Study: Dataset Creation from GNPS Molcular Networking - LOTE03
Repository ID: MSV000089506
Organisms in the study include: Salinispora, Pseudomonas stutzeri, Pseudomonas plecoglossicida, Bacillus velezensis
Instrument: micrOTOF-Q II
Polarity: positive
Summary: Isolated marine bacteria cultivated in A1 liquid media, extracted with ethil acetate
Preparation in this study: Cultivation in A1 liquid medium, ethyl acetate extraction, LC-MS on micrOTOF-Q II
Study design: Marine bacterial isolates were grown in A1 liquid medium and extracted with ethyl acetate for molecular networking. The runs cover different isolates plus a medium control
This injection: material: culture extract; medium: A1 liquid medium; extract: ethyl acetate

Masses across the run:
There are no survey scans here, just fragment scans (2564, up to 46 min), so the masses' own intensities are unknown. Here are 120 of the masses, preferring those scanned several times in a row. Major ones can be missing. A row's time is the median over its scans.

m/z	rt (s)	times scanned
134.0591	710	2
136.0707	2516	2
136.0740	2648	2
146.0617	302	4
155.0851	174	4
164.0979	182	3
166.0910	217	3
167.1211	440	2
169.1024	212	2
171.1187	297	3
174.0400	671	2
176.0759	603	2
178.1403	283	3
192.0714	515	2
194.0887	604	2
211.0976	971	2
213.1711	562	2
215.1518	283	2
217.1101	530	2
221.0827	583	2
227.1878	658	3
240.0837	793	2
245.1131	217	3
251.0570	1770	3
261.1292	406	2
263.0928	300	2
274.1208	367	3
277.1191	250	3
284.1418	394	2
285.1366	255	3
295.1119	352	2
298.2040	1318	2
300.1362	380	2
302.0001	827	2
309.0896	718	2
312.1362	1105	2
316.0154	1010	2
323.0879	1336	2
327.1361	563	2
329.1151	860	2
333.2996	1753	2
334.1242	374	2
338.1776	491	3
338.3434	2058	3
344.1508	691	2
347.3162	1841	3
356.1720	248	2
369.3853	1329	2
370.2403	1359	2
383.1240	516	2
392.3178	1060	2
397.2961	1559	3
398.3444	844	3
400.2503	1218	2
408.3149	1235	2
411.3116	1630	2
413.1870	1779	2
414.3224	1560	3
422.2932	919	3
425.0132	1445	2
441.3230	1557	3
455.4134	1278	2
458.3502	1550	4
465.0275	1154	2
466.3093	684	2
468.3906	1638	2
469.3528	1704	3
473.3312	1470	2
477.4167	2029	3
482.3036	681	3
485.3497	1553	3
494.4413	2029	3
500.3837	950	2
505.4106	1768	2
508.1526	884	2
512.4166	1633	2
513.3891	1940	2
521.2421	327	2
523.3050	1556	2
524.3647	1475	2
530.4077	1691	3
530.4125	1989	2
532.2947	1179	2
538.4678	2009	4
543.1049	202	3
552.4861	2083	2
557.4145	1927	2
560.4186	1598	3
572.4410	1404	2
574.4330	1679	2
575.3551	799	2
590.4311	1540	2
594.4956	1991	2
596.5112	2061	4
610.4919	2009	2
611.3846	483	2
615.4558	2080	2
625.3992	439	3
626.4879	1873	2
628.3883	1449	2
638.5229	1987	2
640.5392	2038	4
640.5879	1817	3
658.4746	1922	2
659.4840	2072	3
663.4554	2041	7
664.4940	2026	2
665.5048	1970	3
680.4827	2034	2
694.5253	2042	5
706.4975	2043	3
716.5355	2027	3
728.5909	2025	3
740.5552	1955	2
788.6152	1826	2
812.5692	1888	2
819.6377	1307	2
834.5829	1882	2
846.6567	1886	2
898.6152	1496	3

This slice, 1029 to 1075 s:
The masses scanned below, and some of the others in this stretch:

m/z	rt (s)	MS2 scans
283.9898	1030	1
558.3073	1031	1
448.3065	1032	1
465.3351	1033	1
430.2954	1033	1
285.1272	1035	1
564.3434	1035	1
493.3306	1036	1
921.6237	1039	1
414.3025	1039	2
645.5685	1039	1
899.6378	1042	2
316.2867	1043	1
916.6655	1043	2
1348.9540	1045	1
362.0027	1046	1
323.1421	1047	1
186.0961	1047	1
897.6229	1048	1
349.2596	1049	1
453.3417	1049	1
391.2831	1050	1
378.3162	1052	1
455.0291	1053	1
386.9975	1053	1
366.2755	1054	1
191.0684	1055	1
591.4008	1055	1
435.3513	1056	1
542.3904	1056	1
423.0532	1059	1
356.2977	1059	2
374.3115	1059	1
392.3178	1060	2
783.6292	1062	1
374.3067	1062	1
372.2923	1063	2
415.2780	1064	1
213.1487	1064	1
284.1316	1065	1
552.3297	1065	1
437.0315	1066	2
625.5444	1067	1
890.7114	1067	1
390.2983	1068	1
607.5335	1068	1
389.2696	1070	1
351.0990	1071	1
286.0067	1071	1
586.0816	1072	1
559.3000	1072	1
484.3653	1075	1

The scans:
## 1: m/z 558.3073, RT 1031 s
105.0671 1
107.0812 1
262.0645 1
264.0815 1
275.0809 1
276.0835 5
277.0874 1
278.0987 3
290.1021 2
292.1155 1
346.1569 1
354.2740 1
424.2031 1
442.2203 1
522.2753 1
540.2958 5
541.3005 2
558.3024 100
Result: Likely formula C29H45NO8 ([M+Na]+, ion C29H45NNaO8+).
Peak formulas, by exact mass:
  558.3024 C29H45NNaO8+ (precursor)
  540.2958 C29H43NNaO7+
  442.2203 C23H33NNaO6+

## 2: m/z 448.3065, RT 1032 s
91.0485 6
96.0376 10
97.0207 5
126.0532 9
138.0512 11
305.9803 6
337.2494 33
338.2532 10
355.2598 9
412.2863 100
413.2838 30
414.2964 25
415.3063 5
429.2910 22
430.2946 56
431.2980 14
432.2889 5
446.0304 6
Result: Ion formula C26H42NO5+; adduct and structure open. Class: Steroids and steroid derivatives. A better scan would help confirm this.
Peak formulas, by exact mass:
  430.2946 C26H40NO4+
  412.2863 C26H38NO3+

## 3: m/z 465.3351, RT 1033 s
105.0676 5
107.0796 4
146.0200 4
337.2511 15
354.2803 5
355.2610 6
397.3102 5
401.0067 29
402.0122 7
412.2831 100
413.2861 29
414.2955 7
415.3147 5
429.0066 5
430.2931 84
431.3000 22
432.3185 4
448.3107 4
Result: Likely formula C26H41NO5 ([M+NH4]+, ion C26H45N2O5+). Class: Steroids and steroid derivatives.
Peak formulas, by exact mass:
  448.3107 C26H42NO5+
  430.2931 C26H40NO4+
  415.3147 C22H43N2O5+
  412.2831 C26H38NO3+
  397.3102 C22H41N2O4+
  354.2803 C24H36NO+

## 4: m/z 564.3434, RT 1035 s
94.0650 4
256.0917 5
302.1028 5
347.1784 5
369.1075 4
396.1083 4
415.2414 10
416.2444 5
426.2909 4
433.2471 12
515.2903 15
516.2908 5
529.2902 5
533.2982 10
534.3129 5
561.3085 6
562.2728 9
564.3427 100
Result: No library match. Tentative formulas, best first: C33H46N3O5+, score 0.10. Precursor loses CH5N to 533.2982.

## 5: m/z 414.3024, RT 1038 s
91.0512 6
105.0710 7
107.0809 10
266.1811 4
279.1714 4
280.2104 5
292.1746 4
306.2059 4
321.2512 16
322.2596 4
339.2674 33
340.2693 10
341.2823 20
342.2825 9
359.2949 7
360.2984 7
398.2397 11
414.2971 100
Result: Tentative composition C26H40NO3+. Possibly formed in the source.
Peak formulas, by exact mass:
  414.2971 C26H40NO3+ (precursor)
  359.2949 C24H39O2+
  342.2825 C23H36NO+
  341.2823 C24H37O+
  339.2674 C24H35O+
  306.2059 C18H28NO3+
  105.0710 C8H9+

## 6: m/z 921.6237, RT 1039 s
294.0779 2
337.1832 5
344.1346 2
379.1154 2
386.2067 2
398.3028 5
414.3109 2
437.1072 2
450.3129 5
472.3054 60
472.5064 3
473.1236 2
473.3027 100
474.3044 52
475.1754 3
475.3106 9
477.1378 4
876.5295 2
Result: Tentative composition C52H86N2NaO10+.

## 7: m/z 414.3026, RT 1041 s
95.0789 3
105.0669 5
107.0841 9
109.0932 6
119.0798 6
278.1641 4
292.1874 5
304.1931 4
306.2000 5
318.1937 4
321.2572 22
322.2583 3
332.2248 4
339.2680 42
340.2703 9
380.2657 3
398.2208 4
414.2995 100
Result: Tentative composition C26H40NO3+. Possibly formed in the source.
Peak formulas, by exact mass:
  414.2995 C26H40NO3+ (precursor)
  339.2680 C24H35O+
  332.2248 C20H30NO3+
  321.2572 C24H33+
  304.1931 C18H26NO3+
  107.0841 C8H11+

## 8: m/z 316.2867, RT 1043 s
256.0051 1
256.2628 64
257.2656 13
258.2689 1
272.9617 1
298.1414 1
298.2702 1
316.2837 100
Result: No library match. Tentative formulas, best first: C18H38NO3+, score 0.51. If right, neutral C18H37NO3, [M+H]+. Precursor loses C2H4O2 to 256.2628.

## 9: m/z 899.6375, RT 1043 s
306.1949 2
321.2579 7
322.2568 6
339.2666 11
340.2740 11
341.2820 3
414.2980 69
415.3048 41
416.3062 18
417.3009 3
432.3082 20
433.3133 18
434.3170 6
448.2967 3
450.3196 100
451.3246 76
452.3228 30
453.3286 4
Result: Ion formula C52H87N2O10+; adduct and structure open. Class: Steroids and steroid derivatives.
Peak formulas, by exact mass:
  452.3228 C22H46NO8+
  415.3048 C23H43O6+
  322.2568 C16H36NO5+
  321.2579 C24H33+

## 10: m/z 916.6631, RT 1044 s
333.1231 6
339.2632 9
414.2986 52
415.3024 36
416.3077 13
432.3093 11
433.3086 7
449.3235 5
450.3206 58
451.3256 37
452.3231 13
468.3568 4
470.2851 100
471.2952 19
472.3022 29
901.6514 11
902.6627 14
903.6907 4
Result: Ion formula C52H90N3O10+; adduct and structure open. This ion alone may not settle the call.
Peak formulas, by exact mass:
  452.3231 C22H46NO8+
  339.2632 C19H35N2O3+
  333.1231 C20H17N2O3+

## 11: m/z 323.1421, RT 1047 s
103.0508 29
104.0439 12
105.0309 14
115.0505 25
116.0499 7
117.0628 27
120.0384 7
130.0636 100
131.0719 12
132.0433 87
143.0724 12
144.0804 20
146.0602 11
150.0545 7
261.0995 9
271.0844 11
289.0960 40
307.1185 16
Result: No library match. Tentative formulas, best first: C19H19N2O3+, score 0.18. Small ions: 116.0499 C8H6N+.

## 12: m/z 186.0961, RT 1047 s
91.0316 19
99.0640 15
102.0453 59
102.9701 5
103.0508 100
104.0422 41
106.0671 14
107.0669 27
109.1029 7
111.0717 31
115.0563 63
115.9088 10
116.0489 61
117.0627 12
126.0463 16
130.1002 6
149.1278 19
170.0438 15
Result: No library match. Formula: undetermined. Small ions: 109.1029 C8H13+.

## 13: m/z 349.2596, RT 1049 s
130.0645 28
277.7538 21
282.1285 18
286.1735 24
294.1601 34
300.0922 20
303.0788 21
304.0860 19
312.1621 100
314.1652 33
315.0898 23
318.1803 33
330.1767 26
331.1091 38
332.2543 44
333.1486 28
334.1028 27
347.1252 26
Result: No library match. Formula: undetermined.

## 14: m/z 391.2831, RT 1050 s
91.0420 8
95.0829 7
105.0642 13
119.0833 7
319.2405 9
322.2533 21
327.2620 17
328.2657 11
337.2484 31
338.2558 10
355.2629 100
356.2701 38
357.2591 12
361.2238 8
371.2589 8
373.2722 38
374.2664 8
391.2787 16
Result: Tentative composition C24H39O4+.
Peak formulas, by exact mass:
  373.2722 C24H37O3+
  355.2629 C24H35O2+
  319.2405 C24H31+

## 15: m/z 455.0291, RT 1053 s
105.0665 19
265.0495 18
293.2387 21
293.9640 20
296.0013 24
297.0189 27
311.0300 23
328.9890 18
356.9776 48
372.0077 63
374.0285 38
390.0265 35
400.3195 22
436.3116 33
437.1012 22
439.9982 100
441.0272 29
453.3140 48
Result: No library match. Formula: undetermined.

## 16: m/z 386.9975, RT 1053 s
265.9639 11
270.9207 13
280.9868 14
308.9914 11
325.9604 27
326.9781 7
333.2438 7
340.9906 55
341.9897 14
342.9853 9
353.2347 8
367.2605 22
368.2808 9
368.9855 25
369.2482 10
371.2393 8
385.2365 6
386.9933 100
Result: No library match. Tentative formulas, best first: C15H11BrF3N2O2+, score 0.51. If right, neutral C15H10BrF3N2O2, [M+H]+. If C15H11BrF3N2O2+: assigned ions: 368.9855 C15H9BrF3N2O+, 340.9906 C14H9BrF3N2+, 325.9604 C13H7BrF2NO2+, 308.9914 C14H11BrFO2+. Precursor loses H2O to 368.9855, CH2O2 to 340.9906.

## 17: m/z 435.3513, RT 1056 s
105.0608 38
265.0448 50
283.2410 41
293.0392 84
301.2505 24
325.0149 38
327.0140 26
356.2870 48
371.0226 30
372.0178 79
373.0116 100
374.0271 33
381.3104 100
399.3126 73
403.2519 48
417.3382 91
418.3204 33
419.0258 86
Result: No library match. Formula: undetermined. Precursor loses H2O to 417.3382.

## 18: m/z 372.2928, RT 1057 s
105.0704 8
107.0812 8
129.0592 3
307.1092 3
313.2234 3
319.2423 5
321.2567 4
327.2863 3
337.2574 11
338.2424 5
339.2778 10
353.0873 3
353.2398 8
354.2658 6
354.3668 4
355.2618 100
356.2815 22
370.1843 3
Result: Tentative composition C24H38NO2+.
Peak formulas, by exact mass:
  355.2618 C24H35O2+
  319.2423 C24H31+
  105.0704 C8H9+

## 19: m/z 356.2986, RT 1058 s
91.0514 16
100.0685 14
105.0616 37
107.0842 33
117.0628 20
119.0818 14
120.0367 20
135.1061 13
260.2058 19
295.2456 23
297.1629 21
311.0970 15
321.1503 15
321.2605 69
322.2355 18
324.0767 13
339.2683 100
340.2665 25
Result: Tentative composition C24H38NO+. A better scan would help confirm this.

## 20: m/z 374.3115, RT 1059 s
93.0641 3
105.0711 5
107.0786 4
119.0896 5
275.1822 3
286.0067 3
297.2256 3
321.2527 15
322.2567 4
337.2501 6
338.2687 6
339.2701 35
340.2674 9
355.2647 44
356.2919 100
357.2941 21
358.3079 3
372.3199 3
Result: Ion formula C24H40NO2+; adduct and structure open. Class: Steroids and steroid derivatives.
Peak formulas, by exact mass:
  356.2919 C24H38NO+
  340.2674 C23H34NO+
  339.2701 C24H35O+
  105.0711 C8H9+

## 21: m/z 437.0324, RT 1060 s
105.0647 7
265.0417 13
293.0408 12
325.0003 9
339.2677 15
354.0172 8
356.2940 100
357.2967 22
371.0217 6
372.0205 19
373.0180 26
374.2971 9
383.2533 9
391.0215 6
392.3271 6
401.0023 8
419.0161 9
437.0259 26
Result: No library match. Formula: undetermined. Precursor loses CH2O2 + H2O to 373.0180. Small ions: 105.0647 C3H9N2O2+.

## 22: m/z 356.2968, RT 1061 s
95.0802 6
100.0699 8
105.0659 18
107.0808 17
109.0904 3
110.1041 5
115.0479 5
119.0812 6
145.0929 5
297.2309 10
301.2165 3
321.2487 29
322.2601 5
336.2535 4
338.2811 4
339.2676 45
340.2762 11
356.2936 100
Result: Tentative composition C24H38NO+.

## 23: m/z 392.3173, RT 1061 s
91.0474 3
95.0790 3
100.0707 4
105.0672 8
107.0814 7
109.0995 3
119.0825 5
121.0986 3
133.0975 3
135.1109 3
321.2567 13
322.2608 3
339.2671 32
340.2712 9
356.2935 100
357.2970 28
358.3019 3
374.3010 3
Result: Ion formula C24H42NO3+; adduct and structure open. This ion alone may not settle the call.
Peak formulas, by exact mass:
  356.2935 C24H38NO+
  339.2671 C24H35O+
  321.2567 C24H33+

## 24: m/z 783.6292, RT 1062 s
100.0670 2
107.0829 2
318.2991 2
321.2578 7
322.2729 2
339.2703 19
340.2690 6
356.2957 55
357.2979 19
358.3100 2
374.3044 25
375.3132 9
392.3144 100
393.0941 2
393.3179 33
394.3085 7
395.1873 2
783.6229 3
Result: Tentative composition C48H83N2O6+.
Peak formulas, by exact mass:
  783.6229 C48H83N2O6+ (precursor)
  392.3144 C24H42NO3+
  375.3132 C21H43O5+
  374.3044 C24H40NO2+
  356.2957 C24H38NO+
  339.2703 C24H35O+
  321.2578 C24H33+

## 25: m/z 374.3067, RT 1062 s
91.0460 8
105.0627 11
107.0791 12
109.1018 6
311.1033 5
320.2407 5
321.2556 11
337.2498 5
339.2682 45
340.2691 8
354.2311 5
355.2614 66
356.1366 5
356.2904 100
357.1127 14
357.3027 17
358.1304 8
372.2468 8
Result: Ion formula C24H40NO2+; adduct and structure open. This ion alone may not settle the call. Some main peaks are unassigned, so the spectrum may be mixed.

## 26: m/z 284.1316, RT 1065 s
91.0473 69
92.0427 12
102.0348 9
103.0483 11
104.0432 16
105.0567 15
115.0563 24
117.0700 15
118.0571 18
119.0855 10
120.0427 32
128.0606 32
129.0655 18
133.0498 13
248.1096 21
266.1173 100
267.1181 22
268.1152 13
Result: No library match. Formula: undetermined. Precursor loses 2 H2O to 248.1096. Small ions: 102.0348 C7H4N+.

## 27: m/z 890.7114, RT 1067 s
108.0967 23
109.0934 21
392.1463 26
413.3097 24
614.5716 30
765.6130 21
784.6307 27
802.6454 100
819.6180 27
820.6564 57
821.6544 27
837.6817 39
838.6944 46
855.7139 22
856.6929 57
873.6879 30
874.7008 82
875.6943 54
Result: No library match. Formula: undetermined. Precursor loses NH3 to 873.6879.

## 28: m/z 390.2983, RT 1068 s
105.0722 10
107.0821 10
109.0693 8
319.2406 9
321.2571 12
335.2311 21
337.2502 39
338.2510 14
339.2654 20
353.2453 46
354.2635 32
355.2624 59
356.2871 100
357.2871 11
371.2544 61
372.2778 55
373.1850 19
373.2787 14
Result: Tentative composition C24H40NO3+. This ion alone may not settle the call. Some main peaks are unassigned, so the spectrum may be mixed.

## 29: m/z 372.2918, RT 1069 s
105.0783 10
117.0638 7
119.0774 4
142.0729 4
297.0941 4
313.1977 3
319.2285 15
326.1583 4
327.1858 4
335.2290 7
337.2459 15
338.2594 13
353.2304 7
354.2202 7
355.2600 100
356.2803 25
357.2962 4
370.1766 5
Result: Tentative composition C24H38NO2+.
Peak formulas, by exact mass:
  355.2600 C24H35O2+

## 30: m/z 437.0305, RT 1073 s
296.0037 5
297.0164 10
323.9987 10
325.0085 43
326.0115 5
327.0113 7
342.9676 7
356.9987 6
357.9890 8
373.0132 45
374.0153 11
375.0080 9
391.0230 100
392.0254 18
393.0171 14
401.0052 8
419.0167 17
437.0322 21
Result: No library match. Formula: undetermined. Precursor loses H2O to 419.0167, CH2O2 to 391.0230, CH2O2 + H2O to 373.0132.

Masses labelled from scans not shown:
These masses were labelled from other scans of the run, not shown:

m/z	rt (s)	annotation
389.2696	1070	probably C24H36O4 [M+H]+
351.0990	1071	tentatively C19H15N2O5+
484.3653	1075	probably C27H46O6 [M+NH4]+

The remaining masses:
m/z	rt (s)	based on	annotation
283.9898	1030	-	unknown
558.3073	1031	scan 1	probably C29H45NO8 [M+Na]+
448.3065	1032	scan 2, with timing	probably [M+H]+ of the molecule that gives 465.3351 (C26H41NO5)
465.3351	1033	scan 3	probably C26H41NO5 [M+NH4]+
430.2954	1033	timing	probably [M+H-H2O]+ of the molecule that gives 465.3351 (C26H41NO5)
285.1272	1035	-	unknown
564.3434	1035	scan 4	unknown
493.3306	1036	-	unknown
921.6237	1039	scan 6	tentatively C52H86N2NaO10+
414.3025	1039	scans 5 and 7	tentatively C26H40NO3+
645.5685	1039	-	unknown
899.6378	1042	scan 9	C52H87N2O10+
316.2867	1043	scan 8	unknown
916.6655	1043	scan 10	probably C52H90N3O10+
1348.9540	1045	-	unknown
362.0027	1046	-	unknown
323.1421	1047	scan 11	unknown
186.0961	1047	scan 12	unknown
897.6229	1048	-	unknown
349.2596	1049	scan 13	unknown
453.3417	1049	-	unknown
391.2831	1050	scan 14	tentatively C24H39O4+
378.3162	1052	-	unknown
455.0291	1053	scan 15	unknown
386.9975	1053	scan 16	unknown
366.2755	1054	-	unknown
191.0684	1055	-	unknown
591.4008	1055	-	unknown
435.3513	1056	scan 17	unknown
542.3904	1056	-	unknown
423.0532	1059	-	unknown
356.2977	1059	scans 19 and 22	tentatively C24H38NO+
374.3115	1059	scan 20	C24H40NO2+
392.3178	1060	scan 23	probably C24H42NO3+
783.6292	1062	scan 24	tentatively C48H83N2O6+
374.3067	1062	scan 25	probably C24H40NO2+ (the spectrum may be mixed)
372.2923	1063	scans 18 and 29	tentatively C24H38NO2+
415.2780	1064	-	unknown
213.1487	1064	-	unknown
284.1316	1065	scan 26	unknown
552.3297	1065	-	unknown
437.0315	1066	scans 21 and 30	unknown
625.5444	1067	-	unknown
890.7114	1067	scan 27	unknown
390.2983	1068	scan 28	tentatively C24H40NO3+ (the spectrum may be mixed)
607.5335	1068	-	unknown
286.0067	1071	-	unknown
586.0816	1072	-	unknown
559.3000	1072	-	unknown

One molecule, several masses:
- At 1033 s, 3 masses probably come from one molecule, C26H41NO5: 465.3351 [M+NH4]+, 448.3065 [M+H]+ and 430.2954 [M+H-H2O]+.